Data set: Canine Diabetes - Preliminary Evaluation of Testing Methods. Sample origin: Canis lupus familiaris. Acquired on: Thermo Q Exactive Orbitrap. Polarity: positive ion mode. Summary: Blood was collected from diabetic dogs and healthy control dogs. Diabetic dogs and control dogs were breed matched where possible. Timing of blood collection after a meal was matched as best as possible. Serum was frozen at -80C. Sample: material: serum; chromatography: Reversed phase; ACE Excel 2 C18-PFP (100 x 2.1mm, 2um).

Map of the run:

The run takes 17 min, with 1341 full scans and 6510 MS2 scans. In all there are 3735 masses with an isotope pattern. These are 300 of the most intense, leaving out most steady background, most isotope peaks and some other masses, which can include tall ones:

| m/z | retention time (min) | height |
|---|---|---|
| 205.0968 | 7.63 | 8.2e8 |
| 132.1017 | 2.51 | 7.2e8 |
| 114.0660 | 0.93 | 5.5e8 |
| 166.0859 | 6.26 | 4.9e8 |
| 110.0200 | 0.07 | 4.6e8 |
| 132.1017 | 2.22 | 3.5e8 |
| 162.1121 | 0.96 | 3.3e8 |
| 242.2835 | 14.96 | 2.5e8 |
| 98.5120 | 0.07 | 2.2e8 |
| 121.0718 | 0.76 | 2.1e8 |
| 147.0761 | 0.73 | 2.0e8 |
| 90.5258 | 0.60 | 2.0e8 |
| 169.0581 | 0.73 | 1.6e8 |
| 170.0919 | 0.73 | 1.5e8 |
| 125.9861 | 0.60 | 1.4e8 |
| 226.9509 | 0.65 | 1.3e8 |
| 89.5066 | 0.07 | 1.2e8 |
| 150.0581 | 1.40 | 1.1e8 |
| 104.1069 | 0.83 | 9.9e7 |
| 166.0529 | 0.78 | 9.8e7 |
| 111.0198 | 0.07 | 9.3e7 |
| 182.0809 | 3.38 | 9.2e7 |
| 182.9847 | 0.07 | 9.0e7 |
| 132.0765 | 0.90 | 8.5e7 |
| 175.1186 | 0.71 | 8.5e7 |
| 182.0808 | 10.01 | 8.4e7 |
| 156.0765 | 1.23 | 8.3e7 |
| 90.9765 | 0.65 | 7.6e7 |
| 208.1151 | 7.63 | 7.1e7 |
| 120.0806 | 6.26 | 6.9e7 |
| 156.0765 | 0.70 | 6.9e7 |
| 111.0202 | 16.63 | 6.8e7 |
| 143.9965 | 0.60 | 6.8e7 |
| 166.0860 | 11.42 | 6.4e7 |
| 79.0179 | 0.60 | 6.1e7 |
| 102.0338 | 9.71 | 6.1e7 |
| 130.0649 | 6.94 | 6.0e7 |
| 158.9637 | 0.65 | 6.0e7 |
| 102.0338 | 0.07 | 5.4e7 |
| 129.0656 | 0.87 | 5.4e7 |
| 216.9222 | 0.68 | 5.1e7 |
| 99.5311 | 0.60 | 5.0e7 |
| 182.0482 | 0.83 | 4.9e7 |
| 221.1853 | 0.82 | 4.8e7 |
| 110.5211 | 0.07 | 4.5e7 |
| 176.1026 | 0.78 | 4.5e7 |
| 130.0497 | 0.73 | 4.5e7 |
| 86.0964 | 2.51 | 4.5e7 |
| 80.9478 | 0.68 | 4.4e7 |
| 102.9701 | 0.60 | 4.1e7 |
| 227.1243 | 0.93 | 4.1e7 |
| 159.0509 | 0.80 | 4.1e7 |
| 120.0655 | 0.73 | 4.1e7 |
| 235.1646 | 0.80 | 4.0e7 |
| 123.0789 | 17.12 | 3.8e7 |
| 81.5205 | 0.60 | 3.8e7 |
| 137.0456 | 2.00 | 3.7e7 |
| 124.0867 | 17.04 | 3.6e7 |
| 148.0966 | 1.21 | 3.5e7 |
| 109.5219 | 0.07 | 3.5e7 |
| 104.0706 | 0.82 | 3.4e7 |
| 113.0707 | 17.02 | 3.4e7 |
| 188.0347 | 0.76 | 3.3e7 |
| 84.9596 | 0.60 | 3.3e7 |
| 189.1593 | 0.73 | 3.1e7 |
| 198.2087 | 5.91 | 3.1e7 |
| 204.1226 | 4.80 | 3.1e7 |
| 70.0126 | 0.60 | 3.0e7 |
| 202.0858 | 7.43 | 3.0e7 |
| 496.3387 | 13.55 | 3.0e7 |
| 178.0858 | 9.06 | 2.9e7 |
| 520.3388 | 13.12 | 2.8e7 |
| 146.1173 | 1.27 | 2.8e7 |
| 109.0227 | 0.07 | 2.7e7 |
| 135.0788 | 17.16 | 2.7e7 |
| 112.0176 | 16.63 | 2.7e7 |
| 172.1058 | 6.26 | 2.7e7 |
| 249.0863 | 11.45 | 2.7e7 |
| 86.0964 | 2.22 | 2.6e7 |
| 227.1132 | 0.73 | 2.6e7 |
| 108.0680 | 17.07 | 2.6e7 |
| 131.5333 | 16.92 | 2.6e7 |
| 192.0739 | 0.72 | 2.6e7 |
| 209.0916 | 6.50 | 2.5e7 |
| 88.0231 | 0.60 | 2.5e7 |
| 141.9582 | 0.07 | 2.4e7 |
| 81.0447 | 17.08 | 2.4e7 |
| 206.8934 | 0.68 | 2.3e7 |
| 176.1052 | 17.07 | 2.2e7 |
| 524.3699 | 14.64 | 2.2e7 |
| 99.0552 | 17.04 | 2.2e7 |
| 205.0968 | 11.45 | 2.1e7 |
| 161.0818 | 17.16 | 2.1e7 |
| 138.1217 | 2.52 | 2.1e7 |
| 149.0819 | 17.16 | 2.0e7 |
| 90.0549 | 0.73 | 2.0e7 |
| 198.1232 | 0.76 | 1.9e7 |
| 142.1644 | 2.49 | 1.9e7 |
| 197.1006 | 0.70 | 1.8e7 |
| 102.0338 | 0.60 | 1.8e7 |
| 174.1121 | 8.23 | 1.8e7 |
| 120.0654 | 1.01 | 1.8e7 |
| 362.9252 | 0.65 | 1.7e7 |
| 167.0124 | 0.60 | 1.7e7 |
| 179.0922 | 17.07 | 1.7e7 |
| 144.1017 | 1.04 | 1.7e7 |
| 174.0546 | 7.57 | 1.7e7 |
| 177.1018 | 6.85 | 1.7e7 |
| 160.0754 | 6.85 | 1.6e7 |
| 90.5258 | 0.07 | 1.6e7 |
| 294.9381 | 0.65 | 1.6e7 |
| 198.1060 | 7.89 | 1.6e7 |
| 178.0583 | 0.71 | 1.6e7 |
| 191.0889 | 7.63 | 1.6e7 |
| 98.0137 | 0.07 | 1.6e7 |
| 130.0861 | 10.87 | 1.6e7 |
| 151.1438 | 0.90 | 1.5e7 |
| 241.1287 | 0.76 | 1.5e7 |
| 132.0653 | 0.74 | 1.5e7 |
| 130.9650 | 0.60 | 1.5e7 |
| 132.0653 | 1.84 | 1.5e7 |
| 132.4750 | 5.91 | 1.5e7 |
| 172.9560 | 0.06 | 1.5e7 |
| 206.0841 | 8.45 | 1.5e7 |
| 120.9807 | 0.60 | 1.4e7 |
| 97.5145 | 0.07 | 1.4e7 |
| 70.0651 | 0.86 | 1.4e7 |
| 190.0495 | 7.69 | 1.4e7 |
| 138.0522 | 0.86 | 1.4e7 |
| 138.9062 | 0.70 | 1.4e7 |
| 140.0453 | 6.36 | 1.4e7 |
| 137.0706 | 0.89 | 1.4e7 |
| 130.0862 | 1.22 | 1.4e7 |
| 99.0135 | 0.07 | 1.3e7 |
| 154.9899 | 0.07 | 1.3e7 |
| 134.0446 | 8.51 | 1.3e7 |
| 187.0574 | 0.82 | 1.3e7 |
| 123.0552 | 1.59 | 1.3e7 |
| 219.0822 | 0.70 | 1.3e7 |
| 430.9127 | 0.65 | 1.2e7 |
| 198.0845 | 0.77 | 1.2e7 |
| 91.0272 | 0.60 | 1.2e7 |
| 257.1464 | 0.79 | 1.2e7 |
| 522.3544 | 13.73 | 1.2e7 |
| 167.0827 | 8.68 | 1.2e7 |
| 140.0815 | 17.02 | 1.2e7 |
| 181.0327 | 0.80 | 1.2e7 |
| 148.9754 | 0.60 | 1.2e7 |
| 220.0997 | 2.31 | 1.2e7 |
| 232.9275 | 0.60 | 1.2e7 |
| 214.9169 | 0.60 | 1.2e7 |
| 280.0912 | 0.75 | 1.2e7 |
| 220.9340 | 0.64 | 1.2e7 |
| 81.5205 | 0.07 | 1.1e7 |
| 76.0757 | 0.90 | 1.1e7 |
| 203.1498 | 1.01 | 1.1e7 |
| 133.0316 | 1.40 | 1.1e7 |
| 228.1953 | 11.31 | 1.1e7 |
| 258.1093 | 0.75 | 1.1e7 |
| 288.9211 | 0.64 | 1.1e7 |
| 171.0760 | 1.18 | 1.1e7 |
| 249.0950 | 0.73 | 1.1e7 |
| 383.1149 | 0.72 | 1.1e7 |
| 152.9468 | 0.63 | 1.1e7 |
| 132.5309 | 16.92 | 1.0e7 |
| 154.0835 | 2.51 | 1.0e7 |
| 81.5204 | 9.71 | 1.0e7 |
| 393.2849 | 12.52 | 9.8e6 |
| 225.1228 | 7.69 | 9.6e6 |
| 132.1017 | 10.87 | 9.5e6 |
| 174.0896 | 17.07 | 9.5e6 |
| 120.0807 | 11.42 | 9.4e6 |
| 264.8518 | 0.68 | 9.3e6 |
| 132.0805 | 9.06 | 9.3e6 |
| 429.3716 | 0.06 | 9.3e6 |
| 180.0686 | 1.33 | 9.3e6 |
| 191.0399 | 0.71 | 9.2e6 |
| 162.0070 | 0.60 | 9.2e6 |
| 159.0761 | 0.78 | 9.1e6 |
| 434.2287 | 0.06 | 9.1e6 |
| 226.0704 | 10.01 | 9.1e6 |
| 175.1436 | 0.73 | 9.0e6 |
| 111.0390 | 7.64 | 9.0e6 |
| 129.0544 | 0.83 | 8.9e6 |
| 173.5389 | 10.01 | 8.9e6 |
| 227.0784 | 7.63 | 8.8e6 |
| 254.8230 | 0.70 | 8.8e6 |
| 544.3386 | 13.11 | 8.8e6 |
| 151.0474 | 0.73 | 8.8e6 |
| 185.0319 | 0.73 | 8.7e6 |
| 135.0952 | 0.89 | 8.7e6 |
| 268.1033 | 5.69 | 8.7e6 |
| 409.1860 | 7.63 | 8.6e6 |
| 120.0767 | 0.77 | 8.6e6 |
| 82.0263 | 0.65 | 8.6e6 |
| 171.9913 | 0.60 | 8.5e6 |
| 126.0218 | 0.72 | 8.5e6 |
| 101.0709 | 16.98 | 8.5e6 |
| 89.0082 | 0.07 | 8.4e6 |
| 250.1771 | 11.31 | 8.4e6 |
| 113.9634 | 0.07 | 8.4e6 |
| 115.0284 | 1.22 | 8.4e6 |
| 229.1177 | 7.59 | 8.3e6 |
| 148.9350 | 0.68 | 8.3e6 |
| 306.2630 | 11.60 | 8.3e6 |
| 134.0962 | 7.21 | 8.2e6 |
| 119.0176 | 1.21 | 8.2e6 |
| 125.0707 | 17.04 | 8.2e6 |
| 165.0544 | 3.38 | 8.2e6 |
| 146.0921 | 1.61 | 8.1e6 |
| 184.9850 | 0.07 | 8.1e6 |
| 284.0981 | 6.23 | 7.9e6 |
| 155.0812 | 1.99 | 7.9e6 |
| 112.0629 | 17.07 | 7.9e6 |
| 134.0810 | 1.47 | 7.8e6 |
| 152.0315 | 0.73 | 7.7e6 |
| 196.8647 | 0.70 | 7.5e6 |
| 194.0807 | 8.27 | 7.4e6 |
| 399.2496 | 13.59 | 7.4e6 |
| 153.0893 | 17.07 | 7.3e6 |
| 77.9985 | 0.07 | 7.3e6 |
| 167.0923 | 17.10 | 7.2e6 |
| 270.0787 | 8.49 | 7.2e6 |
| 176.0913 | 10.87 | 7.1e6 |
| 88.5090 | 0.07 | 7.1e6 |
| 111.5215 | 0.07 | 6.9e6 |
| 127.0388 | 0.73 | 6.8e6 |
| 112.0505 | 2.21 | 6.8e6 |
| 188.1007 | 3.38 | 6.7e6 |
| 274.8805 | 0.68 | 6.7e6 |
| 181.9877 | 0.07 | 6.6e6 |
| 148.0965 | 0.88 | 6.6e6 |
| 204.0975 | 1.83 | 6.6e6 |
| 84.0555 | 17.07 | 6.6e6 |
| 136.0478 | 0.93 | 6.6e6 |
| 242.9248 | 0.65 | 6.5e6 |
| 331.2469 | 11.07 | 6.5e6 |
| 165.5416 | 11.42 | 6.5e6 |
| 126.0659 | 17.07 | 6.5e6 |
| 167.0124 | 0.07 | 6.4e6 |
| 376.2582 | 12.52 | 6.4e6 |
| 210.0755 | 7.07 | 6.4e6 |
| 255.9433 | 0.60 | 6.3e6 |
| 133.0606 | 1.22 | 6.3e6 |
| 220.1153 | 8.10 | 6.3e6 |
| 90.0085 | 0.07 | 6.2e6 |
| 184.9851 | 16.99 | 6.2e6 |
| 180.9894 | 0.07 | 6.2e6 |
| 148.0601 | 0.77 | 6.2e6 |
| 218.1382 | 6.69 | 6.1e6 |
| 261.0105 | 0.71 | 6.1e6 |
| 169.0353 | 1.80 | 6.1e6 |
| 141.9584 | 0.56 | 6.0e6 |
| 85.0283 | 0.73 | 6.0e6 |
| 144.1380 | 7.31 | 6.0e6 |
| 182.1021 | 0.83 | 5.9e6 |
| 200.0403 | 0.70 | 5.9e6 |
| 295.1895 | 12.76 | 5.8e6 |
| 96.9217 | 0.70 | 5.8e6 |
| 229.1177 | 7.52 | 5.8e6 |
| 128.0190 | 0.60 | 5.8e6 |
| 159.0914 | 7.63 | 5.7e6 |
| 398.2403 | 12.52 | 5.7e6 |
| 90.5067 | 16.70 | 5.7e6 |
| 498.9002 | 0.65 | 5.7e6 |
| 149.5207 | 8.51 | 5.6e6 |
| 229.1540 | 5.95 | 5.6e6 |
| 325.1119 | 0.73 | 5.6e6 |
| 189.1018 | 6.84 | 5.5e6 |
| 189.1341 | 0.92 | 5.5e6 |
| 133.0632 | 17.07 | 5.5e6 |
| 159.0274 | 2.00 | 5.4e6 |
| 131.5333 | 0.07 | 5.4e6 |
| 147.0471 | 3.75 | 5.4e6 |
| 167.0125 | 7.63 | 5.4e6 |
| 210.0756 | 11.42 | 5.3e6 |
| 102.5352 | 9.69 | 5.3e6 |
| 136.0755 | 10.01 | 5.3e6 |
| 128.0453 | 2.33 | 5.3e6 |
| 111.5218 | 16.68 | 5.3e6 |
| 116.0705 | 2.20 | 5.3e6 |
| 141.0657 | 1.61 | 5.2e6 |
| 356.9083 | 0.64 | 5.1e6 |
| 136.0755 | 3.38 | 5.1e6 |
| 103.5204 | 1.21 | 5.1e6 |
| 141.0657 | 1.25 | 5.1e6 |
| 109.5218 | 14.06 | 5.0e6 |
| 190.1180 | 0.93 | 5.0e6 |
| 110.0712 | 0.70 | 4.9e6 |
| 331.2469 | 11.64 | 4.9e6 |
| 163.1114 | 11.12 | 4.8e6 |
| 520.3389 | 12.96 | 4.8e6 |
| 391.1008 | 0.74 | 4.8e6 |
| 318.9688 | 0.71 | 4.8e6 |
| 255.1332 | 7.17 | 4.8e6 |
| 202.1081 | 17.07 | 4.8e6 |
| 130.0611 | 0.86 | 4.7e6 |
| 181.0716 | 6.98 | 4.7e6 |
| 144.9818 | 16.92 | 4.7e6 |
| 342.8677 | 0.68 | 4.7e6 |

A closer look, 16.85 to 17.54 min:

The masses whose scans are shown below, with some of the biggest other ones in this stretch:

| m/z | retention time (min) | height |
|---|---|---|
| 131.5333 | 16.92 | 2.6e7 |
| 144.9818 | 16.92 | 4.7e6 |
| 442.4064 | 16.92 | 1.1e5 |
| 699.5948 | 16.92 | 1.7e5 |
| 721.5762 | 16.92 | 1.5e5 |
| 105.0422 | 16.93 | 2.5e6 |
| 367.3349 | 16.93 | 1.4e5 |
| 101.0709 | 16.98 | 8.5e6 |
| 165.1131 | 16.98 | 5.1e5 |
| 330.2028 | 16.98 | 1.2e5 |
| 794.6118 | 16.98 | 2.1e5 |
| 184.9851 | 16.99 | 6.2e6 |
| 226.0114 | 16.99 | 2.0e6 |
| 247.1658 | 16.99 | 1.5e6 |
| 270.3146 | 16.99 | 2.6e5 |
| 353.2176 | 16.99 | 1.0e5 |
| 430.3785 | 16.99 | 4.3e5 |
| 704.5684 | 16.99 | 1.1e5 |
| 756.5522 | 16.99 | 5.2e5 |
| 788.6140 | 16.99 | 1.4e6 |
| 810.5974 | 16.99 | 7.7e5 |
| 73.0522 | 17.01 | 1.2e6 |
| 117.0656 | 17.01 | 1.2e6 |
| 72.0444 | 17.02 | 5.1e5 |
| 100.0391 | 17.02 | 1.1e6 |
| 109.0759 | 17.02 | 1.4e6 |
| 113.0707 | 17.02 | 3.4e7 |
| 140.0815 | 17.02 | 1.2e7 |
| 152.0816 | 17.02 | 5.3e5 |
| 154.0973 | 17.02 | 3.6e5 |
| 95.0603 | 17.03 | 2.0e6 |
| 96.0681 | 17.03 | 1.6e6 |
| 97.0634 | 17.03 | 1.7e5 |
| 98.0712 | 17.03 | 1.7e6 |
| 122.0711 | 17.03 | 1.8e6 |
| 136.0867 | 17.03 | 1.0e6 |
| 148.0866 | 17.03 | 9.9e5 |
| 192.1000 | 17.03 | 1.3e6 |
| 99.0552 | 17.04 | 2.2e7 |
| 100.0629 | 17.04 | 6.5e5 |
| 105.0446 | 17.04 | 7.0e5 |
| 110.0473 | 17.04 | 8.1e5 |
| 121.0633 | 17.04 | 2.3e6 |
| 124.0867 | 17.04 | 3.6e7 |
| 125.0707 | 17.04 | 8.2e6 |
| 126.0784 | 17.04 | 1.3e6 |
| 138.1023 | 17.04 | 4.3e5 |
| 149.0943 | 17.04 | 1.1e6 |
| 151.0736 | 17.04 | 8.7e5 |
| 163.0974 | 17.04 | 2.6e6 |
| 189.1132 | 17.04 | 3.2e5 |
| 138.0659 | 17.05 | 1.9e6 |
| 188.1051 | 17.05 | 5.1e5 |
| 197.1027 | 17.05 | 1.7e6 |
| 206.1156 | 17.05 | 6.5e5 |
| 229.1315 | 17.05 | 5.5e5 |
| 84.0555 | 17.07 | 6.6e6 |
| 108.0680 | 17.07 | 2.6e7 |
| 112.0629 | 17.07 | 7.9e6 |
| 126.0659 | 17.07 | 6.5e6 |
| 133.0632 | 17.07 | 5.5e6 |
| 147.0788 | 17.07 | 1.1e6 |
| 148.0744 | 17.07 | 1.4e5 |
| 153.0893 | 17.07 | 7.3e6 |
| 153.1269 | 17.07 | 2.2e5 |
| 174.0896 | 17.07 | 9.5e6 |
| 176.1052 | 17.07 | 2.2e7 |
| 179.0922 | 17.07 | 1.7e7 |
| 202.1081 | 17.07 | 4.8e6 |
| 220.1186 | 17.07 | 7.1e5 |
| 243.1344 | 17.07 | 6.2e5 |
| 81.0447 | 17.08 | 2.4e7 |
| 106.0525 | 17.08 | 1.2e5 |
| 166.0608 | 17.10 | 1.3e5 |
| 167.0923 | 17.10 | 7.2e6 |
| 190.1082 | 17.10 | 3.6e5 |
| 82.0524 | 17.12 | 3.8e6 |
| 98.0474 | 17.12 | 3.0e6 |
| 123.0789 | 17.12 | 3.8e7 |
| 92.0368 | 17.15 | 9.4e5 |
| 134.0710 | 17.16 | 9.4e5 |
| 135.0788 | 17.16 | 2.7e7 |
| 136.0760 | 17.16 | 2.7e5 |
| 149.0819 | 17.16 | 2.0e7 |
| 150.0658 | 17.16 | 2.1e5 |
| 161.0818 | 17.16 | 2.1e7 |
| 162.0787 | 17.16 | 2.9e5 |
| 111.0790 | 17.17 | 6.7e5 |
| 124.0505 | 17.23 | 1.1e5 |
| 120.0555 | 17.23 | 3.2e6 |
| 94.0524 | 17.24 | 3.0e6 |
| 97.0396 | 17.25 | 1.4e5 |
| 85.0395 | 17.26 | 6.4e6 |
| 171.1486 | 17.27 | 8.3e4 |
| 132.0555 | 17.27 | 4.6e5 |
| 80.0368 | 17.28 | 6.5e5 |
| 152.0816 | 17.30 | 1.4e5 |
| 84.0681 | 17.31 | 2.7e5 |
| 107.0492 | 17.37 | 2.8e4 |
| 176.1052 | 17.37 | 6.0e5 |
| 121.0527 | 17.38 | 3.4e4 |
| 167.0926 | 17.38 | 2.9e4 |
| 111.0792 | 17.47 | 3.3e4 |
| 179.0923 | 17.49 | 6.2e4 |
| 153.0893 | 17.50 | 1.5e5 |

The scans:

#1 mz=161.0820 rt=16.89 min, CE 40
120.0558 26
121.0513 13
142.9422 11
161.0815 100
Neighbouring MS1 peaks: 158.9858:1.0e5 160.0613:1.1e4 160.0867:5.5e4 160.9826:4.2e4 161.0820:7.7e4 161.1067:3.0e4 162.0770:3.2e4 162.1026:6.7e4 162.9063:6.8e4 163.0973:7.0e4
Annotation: Composition C8H9N4+; not identified further. (p = 0.98).
Peak assignments:
  161.0815 precursor
  121.0513 C5H5N4+ loss of C3H4
  120.0558 C6H6N3+ loss of C2H3N

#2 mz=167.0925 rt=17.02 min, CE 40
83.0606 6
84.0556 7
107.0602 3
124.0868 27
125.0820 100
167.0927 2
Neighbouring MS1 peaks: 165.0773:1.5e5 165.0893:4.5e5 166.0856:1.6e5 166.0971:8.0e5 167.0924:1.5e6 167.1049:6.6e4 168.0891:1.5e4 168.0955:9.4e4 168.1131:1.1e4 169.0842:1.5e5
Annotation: Composition C7H11N4O+; not identified further. (p = 0.98).
Peak assignments:
  167.0927 precursor
  125.0820 C5H9N4+ loss of C2H2O
  124.0868 C6H10N3+ loss of HNCO
  84.0556 C3H6N3+ loss of C4H5NO
  83.0606 C4H7N2+ loss of C3H4N2O

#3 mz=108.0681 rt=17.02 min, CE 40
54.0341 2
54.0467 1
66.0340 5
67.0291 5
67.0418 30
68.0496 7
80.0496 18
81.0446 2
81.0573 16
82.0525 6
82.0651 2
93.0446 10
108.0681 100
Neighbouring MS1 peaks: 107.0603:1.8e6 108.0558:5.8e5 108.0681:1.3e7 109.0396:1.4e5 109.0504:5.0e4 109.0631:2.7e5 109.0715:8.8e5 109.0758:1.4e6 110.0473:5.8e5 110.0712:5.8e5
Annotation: Neutral losses: HCN to 81.0573.

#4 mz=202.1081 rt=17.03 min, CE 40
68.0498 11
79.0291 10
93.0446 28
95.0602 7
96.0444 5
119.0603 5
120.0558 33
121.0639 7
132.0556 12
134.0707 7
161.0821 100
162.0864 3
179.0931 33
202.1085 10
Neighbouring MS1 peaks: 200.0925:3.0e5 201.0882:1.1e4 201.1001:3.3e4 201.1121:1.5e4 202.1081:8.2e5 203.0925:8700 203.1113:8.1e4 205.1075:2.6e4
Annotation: Composition C10H12N5+; not identified further. (p = 1.00).
Peak assignments:
  202.1085 precursor
  161.0821 C8H9N4+ loss of C2H3N
  134.0707 C7H8N3+ loss of C3H4N2
  132.0556 C7H6N3+ loss of C3H6N2
  120.0558 C6H6N3+ loss of C4H6N2
  119.0603 C7H7N2+ loss of C3H5N3
  95.0602 C5H7N2+
  93.0446 C5H5N2+
  79.0291 C4H3N2+
  68.0498 C4H6N+

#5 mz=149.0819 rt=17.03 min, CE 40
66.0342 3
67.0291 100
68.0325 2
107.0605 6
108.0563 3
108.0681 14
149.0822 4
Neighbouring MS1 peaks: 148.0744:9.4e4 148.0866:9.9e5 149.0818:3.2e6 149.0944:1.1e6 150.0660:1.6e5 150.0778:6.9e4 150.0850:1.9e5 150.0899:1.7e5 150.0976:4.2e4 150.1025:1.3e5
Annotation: Composition C7H9N4+; not identified further. (p = 1.00).
Peak assignments:
  149.0822 precursor
  108.0681 C6H8N2+•
  107.0605 C6H7N2+ loss of CH2N2
  67.0291 C3H3N2+ loss of C4H6N2

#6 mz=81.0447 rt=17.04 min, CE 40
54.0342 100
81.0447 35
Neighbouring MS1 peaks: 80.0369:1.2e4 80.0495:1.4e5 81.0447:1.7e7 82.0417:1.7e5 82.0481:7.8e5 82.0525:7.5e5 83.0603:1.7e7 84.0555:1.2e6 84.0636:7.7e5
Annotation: Ion C4H5N2+, likely [M+H]+ of C4H4N2; structure open. (p = 0.87).
Peak assignments:
  81.0447 precursor
  54.0342 C3H4N+ loss of HCN
Structure candidates for C4H4N2 [M+H]+, most likely first:
  Pyrimidine, c1cncnc1 0.15
  Pyridazine, c1ccnnc1 0.07
  Pyrazine, c1cnccn1 0.07
  other 0.71

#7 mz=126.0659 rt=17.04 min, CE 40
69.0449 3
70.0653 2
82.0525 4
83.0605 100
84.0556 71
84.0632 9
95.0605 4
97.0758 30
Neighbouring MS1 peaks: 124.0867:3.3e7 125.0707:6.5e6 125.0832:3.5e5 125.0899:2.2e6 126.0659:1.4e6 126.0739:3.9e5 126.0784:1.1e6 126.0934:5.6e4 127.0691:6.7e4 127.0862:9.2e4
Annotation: Ion C5H8N3O+, likely [M+H]+ of C5H7N3O; structure open. (p = 0.95).
Peak assignments:
  84.0556 C3H6N3+ loss of C2H2O
  83.0605 C4H7N2+ loss of HNCO

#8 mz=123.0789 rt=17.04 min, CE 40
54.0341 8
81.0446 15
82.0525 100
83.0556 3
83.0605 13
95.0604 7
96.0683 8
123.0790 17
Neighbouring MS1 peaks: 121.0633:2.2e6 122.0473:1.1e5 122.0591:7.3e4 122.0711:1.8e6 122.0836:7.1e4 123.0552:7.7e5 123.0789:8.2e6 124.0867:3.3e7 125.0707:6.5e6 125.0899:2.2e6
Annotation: Unassigned.

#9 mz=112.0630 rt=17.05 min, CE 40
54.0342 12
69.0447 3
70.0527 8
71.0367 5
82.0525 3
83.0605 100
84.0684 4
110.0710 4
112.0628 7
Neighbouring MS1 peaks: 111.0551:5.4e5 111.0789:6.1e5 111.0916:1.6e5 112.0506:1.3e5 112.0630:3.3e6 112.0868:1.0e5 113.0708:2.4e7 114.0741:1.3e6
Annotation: Unassigned.

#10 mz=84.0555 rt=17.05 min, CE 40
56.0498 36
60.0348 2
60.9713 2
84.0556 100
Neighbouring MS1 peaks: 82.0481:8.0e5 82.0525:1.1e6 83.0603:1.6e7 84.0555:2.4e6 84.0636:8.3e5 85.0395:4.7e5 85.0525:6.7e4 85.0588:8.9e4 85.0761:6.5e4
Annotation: Composition C3H6N3+; not identified further. A better scan would help confirm this.

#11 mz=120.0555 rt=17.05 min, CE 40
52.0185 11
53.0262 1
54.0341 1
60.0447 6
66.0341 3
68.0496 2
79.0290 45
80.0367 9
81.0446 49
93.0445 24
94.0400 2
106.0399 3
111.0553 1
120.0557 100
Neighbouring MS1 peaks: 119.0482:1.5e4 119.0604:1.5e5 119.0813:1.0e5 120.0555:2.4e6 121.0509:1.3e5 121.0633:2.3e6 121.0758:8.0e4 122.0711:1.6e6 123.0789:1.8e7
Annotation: Composition C6H6N3+; not identified further. (p = 1.00).
Peak assignments:
  120.0557 precursor
  106.0399 C5H4N3+ loss of CH2
  94.0400 C4H4N3+ loss of C2H2
  93.0445 C5H5N2+ loss of HCN
  81.0446 C4H5N2+ loss of C2HN
  80.0367 C4H4N2+•
  79.0290 C4H3N2+ loss of C2H3N
  66.0341 C4H4N+ loss of C2H2N2
  52.0185 C3H2N+ loss of C3H4N2

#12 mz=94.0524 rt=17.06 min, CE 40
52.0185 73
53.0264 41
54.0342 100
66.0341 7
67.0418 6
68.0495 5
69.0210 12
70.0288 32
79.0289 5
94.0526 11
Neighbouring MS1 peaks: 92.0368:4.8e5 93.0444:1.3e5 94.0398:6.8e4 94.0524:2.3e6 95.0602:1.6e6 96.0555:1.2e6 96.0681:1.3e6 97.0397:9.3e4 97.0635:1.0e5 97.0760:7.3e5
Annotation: No annotation.

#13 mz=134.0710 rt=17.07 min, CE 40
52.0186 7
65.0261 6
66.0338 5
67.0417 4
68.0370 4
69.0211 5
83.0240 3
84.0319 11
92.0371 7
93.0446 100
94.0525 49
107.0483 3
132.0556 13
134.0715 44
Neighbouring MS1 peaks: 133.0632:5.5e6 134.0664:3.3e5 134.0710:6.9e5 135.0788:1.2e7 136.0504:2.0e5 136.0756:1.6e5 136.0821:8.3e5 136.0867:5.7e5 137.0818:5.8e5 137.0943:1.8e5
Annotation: Composition C7H8N3+; not identified further. (p = 1.00).
Peak assignments:
  134.0715 precursor
  94.0525 C5H6N2+•
  93.0446 C5H5N2+ loss of C2H3N
  66.0338 C4H4N+ loss of C3H4N2
  52.0186 C3H2N+ loss of C4H6N2

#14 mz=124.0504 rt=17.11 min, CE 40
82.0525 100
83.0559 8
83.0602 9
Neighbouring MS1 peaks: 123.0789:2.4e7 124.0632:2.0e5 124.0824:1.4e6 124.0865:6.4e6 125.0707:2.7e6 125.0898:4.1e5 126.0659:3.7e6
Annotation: Ion C5H6N3O+, likely [M+H]+ of C5H5N3O; structure open. (p = 0.75) The spectrum may be mixed.
Structure candidates for C5H5N3O [M+H]+, most likely first:
  Pyrazinamide, NC(=O)c1cnccn1 0.16
  5-(isocyanatomethyl)-1H-imidazole, O=C=NCc1cnc[nH]1 0.03
  other 0.81

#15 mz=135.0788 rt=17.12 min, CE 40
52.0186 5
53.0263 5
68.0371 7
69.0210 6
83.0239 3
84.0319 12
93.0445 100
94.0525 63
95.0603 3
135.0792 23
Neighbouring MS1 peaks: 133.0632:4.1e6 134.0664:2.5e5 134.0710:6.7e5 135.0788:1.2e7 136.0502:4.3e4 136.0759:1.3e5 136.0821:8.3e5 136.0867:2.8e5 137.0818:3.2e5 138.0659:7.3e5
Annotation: No confident match or formula.

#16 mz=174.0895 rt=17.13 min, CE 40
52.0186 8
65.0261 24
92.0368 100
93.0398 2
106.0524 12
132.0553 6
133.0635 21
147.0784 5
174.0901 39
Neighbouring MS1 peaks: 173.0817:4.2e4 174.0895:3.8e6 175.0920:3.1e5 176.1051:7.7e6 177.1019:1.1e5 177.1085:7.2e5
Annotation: Unassigned.

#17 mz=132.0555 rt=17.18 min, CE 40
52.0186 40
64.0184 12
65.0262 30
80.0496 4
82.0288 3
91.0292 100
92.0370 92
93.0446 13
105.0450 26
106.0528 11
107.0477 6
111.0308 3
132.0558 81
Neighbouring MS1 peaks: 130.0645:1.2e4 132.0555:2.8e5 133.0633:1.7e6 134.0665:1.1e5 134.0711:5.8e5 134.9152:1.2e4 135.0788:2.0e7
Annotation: Composition C7H6N3+; not identified further. A better scan would help confirm this. (p = 0.98).
Peak assignments:
  132.0558 precursor
  106.0528 C6H6N2+•
  105.0450 C6H5N2+ loss of HCN
  93.0446 C5H5N2+ loss of C2HN
  92.0370 C5H4N2+•
  91.0292 C5H3N2+ loss of C2H3N
  65.0262 C4H3N+•
  64.0184 C4H2N+ loss of C3H4N2
  52.0186 C3H2N+ loss of C4H4N2

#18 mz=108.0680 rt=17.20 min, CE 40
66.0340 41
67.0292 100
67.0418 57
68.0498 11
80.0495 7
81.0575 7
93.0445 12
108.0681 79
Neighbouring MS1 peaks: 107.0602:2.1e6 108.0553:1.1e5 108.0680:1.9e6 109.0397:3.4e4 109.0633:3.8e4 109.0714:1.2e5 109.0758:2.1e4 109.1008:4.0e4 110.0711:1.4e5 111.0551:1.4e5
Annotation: No confident match or formula.

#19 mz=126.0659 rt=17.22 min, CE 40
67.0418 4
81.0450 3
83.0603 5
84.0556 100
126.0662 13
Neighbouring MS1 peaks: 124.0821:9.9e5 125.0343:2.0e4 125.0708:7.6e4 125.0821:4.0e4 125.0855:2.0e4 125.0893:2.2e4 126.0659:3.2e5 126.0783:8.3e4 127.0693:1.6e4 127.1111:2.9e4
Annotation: Ion C5H8N3O+, likely [M+H]+ of C5H7N3O; structure open. (p = 0.87).
Peak assignments:
  126.0662 precursor
  84.0556 C3H6N3+ loss of C2H2O
  83.0603 C4H7N2+ loss of HNCO

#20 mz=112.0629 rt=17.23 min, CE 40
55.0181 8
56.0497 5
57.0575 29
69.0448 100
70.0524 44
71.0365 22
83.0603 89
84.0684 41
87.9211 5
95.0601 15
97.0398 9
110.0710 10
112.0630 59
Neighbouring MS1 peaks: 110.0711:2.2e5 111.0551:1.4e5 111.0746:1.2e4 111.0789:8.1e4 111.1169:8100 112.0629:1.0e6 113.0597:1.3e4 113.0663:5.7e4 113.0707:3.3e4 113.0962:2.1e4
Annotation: Neutral losses: CO to 84.0684, C2H2O to 70.0524.

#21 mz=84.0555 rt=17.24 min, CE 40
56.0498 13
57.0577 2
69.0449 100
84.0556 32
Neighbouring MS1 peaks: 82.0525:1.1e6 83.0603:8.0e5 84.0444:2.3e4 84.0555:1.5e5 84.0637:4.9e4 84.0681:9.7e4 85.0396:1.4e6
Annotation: Comes out with scan 19, which has this ion among its fragments, so it may be a piece formed before the scan. Going by this scan only: Ion C3H6N3+, likely [M+H]+ of C3H5N3; structure open. The spectrum may be mixed.

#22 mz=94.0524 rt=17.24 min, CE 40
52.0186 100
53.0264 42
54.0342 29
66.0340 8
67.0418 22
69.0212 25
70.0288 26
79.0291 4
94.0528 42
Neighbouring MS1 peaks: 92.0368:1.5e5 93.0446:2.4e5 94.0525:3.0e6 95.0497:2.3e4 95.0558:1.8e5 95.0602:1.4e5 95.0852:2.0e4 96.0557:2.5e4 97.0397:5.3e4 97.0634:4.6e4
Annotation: Neutral losses: HCN to 67.0418.

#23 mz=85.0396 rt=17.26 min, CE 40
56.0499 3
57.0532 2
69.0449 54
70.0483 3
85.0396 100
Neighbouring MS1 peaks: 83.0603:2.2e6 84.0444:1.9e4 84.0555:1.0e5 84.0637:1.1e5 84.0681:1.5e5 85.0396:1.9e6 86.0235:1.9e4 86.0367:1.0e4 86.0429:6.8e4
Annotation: Best ion formula, uncertain: C3H5N2O+.

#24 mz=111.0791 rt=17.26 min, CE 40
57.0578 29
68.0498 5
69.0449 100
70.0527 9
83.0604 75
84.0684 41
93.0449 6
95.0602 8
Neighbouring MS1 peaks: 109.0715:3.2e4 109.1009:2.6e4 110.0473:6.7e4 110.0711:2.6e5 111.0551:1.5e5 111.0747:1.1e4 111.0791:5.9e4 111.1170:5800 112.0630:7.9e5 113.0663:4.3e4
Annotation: Neutral losses: HCN to 84.0684. The spectrum may be mixed.

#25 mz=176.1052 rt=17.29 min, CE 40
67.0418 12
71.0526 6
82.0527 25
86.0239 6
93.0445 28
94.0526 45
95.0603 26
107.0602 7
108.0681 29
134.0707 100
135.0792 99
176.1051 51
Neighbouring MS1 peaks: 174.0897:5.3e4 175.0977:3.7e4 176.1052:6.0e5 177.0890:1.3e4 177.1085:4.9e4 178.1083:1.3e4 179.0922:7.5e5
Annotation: Unassigned.

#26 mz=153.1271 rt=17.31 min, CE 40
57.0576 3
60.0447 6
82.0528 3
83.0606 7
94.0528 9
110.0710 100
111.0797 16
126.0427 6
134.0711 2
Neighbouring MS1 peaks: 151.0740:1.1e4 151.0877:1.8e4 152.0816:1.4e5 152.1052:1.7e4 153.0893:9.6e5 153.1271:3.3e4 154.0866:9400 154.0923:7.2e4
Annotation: Composition C10H17O+; not identified further. A better scan would help confirm this. Some main peaks are unassigned, so the spectrum may be mixed. The spectrum may be mixed.

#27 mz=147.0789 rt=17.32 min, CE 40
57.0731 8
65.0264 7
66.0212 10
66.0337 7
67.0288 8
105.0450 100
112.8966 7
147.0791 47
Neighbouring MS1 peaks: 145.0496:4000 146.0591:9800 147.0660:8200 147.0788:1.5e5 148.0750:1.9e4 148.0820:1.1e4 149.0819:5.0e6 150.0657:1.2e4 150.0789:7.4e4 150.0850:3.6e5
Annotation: No confident match or formula.

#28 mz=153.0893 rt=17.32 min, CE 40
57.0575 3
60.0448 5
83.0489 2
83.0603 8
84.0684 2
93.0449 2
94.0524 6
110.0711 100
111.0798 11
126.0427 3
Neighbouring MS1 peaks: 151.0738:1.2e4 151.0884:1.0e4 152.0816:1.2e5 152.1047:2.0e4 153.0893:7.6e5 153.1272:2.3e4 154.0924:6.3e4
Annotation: Neutral losses: C2H2O to 111.0798.

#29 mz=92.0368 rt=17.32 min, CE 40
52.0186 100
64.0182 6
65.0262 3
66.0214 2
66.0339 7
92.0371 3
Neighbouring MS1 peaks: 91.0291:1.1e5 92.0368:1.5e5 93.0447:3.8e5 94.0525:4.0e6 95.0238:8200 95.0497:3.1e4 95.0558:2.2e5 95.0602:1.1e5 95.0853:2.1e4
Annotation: Not annotated.

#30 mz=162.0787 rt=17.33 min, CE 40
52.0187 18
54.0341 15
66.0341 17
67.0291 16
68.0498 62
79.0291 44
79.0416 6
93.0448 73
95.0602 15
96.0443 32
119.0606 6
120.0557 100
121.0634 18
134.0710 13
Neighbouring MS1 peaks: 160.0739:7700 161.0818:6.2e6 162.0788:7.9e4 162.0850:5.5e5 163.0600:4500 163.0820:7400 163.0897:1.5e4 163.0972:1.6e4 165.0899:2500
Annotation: Unknown. The spectrum may be mixed.

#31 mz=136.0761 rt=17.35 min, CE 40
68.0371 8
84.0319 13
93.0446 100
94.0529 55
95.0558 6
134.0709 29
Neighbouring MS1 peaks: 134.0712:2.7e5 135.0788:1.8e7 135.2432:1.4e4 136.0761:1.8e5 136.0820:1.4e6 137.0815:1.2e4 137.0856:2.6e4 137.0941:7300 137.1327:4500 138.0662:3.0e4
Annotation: Unknown. The spectrum may be mixed.

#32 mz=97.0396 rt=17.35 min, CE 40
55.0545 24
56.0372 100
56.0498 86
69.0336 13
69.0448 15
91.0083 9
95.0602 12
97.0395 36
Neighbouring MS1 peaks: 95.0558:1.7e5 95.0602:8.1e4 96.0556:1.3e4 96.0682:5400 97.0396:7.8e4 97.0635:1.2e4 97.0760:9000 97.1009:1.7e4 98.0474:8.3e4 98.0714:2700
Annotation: Best ion formula, uncertain: C4H5N2O+.

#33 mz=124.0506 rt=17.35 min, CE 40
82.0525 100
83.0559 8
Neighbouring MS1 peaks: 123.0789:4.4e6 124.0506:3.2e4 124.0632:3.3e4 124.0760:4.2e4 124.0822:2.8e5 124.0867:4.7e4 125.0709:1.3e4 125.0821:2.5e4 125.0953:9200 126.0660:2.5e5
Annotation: Best ion formula, uncertain: C5H6N3O+. (p = 0.51) The spectrum may be mixed.

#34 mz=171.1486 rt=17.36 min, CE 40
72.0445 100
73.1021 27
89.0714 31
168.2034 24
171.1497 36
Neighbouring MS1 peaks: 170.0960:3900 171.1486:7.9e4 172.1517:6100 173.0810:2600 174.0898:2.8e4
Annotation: Ion C9H19N2O+, likely [M+H]+ of C9H18N2O; structure open. (p = 0.87). Likely class: Organic carbonic acids and derivatives.
Peak assignments:
  171.1497 precursor
  89.0714 C3H9N2O+ loss of C6H10
  73.1021 C5H13+ loss of C4H6N2O
  72.0445 C3H6NO+ loss of C6H13N
Structure candidates for C9H18N2O [M+H]+, most likely first:
  3-Cyclohexyl-1,1-dimethylurea, CN(C)C(=O)NC1CCCCC1 0.16
  other 0.84

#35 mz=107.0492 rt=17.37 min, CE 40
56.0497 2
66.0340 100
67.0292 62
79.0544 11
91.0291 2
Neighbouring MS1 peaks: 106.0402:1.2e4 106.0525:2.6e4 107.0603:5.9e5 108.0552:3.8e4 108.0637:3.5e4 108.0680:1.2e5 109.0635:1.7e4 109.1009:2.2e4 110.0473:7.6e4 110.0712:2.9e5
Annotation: Unknown. The spectrum may be mixed.

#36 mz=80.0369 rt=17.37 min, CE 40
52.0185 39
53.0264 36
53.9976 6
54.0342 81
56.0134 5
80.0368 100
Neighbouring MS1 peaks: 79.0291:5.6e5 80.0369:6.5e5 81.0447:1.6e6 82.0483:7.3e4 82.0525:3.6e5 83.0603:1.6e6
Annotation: Neutral losses: HCN to 53.0264.

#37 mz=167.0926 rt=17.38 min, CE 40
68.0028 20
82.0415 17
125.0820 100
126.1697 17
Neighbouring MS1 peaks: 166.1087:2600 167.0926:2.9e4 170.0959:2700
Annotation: Best ion formula, uncertain: C7H11N4O+. (p = 0.59).
Peak assignments:
  125.0820 C5H9N4+ loss of C2H2O
Structure candidates for C7H10N4O [M+H]+, most likely first:
  CC(=O)Nc1ncc(C)c(N)n1 (in silico) 0.11
  other 0.89

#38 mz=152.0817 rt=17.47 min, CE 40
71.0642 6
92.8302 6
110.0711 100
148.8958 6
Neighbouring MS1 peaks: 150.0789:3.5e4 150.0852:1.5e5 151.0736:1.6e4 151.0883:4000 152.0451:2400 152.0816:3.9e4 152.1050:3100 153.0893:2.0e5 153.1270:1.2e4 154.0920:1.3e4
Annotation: Ion C7H10N3O+, likely [M+H]+ of C7H9N3O; structure open. (p = 0.81).
Peak assignments:
  110.0711 C5H8N3+ loss of C2H2O
Structure candidates for C7H9N3O [M+H]+, most likely first:
  N-(3-methylpyridazin-4-yl)acetamide, CC(=O)Nc1ccnnc1C 0.06
  N-(4-amino-3-pyridinyl)acetamide, CC(=O)Nc1cnccc1N 0.04
  N-(6-amino-3-pyridinyl)acetamide, CC(=O)Nc1ccc(N)nc1 0.03
  other 0.87

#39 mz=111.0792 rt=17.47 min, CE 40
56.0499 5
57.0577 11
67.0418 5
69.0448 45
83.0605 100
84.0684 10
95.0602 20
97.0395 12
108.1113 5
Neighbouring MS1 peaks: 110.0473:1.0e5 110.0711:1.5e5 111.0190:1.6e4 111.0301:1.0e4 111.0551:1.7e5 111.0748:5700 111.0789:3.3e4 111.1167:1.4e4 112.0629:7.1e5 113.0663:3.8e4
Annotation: Unassigned. The spectrum may be mixed.

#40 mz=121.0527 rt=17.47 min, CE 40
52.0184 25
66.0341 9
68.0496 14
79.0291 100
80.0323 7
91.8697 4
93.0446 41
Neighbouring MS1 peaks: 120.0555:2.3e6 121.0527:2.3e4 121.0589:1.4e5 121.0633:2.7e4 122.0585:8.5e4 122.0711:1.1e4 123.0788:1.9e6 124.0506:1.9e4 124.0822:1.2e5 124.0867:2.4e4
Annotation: No annotation. The spectrum may be mixed.

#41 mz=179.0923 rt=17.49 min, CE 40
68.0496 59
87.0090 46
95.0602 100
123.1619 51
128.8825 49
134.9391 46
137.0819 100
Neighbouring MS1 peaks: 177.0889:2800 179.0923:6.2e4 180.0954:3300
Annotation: Ion C8H11N4O+, likely [M+H]+ of C8H10N4O; structure open. A better scan would help confirm this. (p = 0.85).
Peak assignments:
  137.0819 C6H9N4+ loss of C2H2O
  95.0602 C5H7N2+ loss of C3H4N2O
  68.0496 C4H6N+

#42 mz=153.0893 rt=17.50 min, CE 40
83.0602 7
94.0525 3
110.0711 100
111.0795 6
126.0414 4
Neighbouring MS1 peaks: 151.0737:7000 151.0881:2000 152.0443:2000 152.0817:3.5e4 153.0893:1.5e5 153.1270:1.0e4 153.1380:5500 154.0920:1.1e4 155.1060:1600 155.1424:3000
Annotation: No annotation.

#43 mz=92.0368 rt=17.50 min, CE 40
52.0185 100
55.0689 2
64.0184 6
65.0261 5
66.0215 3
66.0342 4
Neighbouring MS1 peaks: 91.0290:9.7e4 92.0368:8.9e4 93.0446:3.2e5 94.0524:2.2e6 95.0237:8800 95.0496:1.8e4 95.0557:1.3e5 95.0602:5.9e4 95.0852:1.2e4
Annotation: Not annotated.

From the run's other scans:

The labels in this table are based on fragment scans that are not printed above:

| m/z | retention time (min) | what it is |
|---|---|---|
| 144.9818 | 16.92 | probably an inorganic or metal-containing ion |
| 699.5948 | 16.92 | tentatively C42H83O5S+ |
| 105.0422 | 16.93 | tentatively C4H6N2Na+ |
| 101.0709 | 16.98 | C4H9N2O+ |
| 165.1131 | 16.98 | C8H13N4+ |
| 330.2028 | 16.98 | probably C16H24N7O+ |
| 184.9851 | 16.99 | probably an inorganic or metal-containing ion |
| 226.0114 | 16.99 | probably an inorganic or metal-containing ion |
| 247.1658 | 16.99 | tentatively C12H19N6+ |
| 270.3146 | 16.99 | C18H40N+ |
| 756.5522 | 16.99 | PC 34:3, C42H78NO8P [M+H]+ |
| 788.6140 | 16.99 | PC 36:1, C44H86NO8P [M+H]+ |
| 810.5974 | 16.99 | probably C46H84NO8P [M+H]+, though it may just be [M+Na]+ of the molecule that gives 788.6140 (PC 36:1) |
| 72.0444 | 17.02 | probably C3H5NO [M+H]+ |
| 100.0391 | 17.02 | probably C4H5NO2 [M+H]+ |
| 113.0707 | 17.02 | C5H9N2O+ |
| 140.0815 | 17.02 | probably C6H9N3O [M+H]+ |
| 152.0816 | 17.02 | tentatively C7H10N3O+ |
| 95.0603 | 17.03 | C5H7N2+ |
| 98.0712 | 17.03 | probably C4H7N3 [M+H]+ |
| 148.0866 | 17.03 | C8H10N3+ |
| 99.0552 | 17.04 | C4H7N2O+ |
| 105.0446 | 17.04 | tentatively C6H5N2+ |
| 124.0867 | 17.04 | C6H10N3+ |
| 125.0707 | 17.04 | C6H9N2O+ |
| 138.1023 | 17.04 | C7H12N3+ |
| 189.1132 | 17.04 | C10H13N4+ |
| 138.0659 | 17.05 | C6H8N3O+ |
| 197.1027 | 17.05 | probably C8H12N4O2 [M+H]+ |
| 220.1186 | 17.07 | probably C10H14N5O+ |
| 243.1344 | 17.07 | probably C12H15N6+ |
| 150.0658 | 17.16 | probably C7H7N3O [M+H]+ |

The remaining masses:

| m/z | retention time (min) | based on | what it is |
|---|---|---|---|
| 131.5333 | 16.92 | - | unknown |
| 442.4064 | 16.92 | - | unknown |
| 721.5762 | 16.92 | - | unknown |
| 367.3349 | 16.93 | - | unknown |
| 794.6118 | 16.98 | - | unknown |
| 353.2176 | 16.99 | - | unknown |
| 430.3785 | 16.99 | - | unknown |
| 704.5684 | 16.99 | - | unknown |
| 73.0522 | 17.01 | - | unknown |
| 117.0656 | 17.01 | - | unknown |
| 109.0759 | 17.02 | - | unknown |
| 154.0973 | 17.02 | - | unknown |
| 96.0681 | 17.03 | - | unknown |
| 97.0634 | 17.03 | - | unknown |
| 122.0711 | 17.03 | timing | probably [M+H-H2O]+ of the molecule that gives 140.0815 (C6H9N3O) |
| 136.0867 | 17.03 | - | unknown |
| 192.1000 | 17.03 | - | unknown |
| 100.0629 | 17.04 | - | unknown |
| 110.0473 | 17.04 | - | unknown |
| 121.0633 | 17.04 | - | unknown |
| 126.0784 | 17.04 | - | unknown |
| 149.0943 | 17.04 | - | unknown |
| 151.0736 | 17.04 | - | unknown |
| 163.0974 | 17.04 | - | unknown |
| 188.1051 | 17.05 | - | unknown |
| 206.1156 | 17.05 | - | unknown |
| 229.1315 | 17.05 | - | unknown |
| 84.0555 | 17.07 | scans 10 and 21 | probably C3H5N3 [M+H]+ (the spectrum may be mixed) |
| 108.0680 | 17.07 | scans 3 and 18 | unknown |
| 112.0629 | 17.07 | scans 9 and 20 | unknown |
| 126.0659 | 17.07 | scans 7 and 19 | probably C5H7N3O [M+H]+ |
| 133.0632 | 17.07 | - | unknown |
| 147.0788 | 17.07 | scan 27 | unknown |
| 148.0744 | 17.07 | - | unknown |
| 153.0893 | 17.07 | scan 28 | unknown |
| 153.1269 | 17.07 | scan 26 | probably C10H17O+ (the spectrum may be mixed) |
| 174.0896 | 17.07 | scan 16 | unknown |
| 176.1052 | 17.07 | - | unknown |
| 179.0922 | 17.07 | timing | probably [M+H-H2O]+ of the molecule that gives 197.1027 (C8H12N4O2) |
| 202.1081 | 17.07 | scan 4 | C10H12N5+ |
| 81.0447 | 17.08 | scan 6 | probably C4H4N2 [M+H]+ |
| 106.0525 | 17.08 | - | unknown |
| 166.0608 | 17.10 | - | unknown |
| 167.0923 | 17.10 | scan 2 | C7H11N4O+ |
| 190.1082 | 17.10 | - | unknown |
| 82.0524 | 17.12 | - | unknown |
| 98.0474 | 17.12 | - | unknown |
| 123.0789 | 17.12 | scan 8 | unknown |
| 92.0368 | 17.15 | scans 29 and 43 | unknown |
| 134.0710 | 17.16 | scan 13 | C7H8N3+ |
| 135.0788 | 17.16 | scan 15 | unknown |
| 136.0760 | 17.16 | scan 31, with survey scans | probably an isotope peak of 135.0788 |
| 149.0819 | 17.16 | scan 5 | C7H9N4+ |
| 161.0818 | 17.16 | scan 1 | C8H9N4+ |
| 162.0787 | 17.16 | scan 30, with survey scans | probably an isotope peak of 161.0818 |
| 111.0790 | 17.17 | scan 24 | unknown |
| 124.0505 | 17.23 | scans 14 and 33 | probably C5H5N3O [M+H]+ (the spectrum may be mixed) |
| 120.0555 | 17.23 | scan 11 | C6H6N3+ |
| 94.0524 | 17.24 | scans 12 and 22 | unknown |
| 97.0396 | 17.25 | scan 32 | tentatively C4H5N2O+ |
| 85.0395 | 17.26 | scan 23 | tentatively C3H5N2O+ |
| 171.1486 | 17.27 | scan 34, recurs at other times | probably C9H18N2O [M+H]+ (perhaps background, or a peak's tail) |
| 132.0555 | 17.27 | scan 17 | probably C7H6N3+ |
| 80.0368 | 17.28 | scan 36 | unknown |
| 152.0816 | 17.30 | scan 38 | probably C7H9N3O [M+H]+ |
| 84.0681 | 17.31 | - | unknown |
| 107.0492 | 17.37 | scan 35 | unknown |
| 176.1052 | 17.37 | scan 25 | unknown |
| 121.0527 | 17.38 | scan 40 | unknown |
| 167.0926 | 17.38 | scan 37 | tentatively C7H11N4O+ |
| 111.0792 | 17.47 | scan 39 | unknown |
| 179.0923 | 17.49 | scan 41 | probably C8H10N4O [M+H]+ |
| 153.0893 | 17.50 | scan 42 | unknown |

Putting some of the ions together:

- At 17.02 min, 2 masses probably come from one molecule, C6H9N3O: 140.0815 [M+H]+ and 122.0711 [M+H-H2O]+.
- At 17.05 min, 2 masses probably come from one molecule, C8H12N4O2: 197.1027 [M+H]+ and 179.0922 [M+H-H2O]+.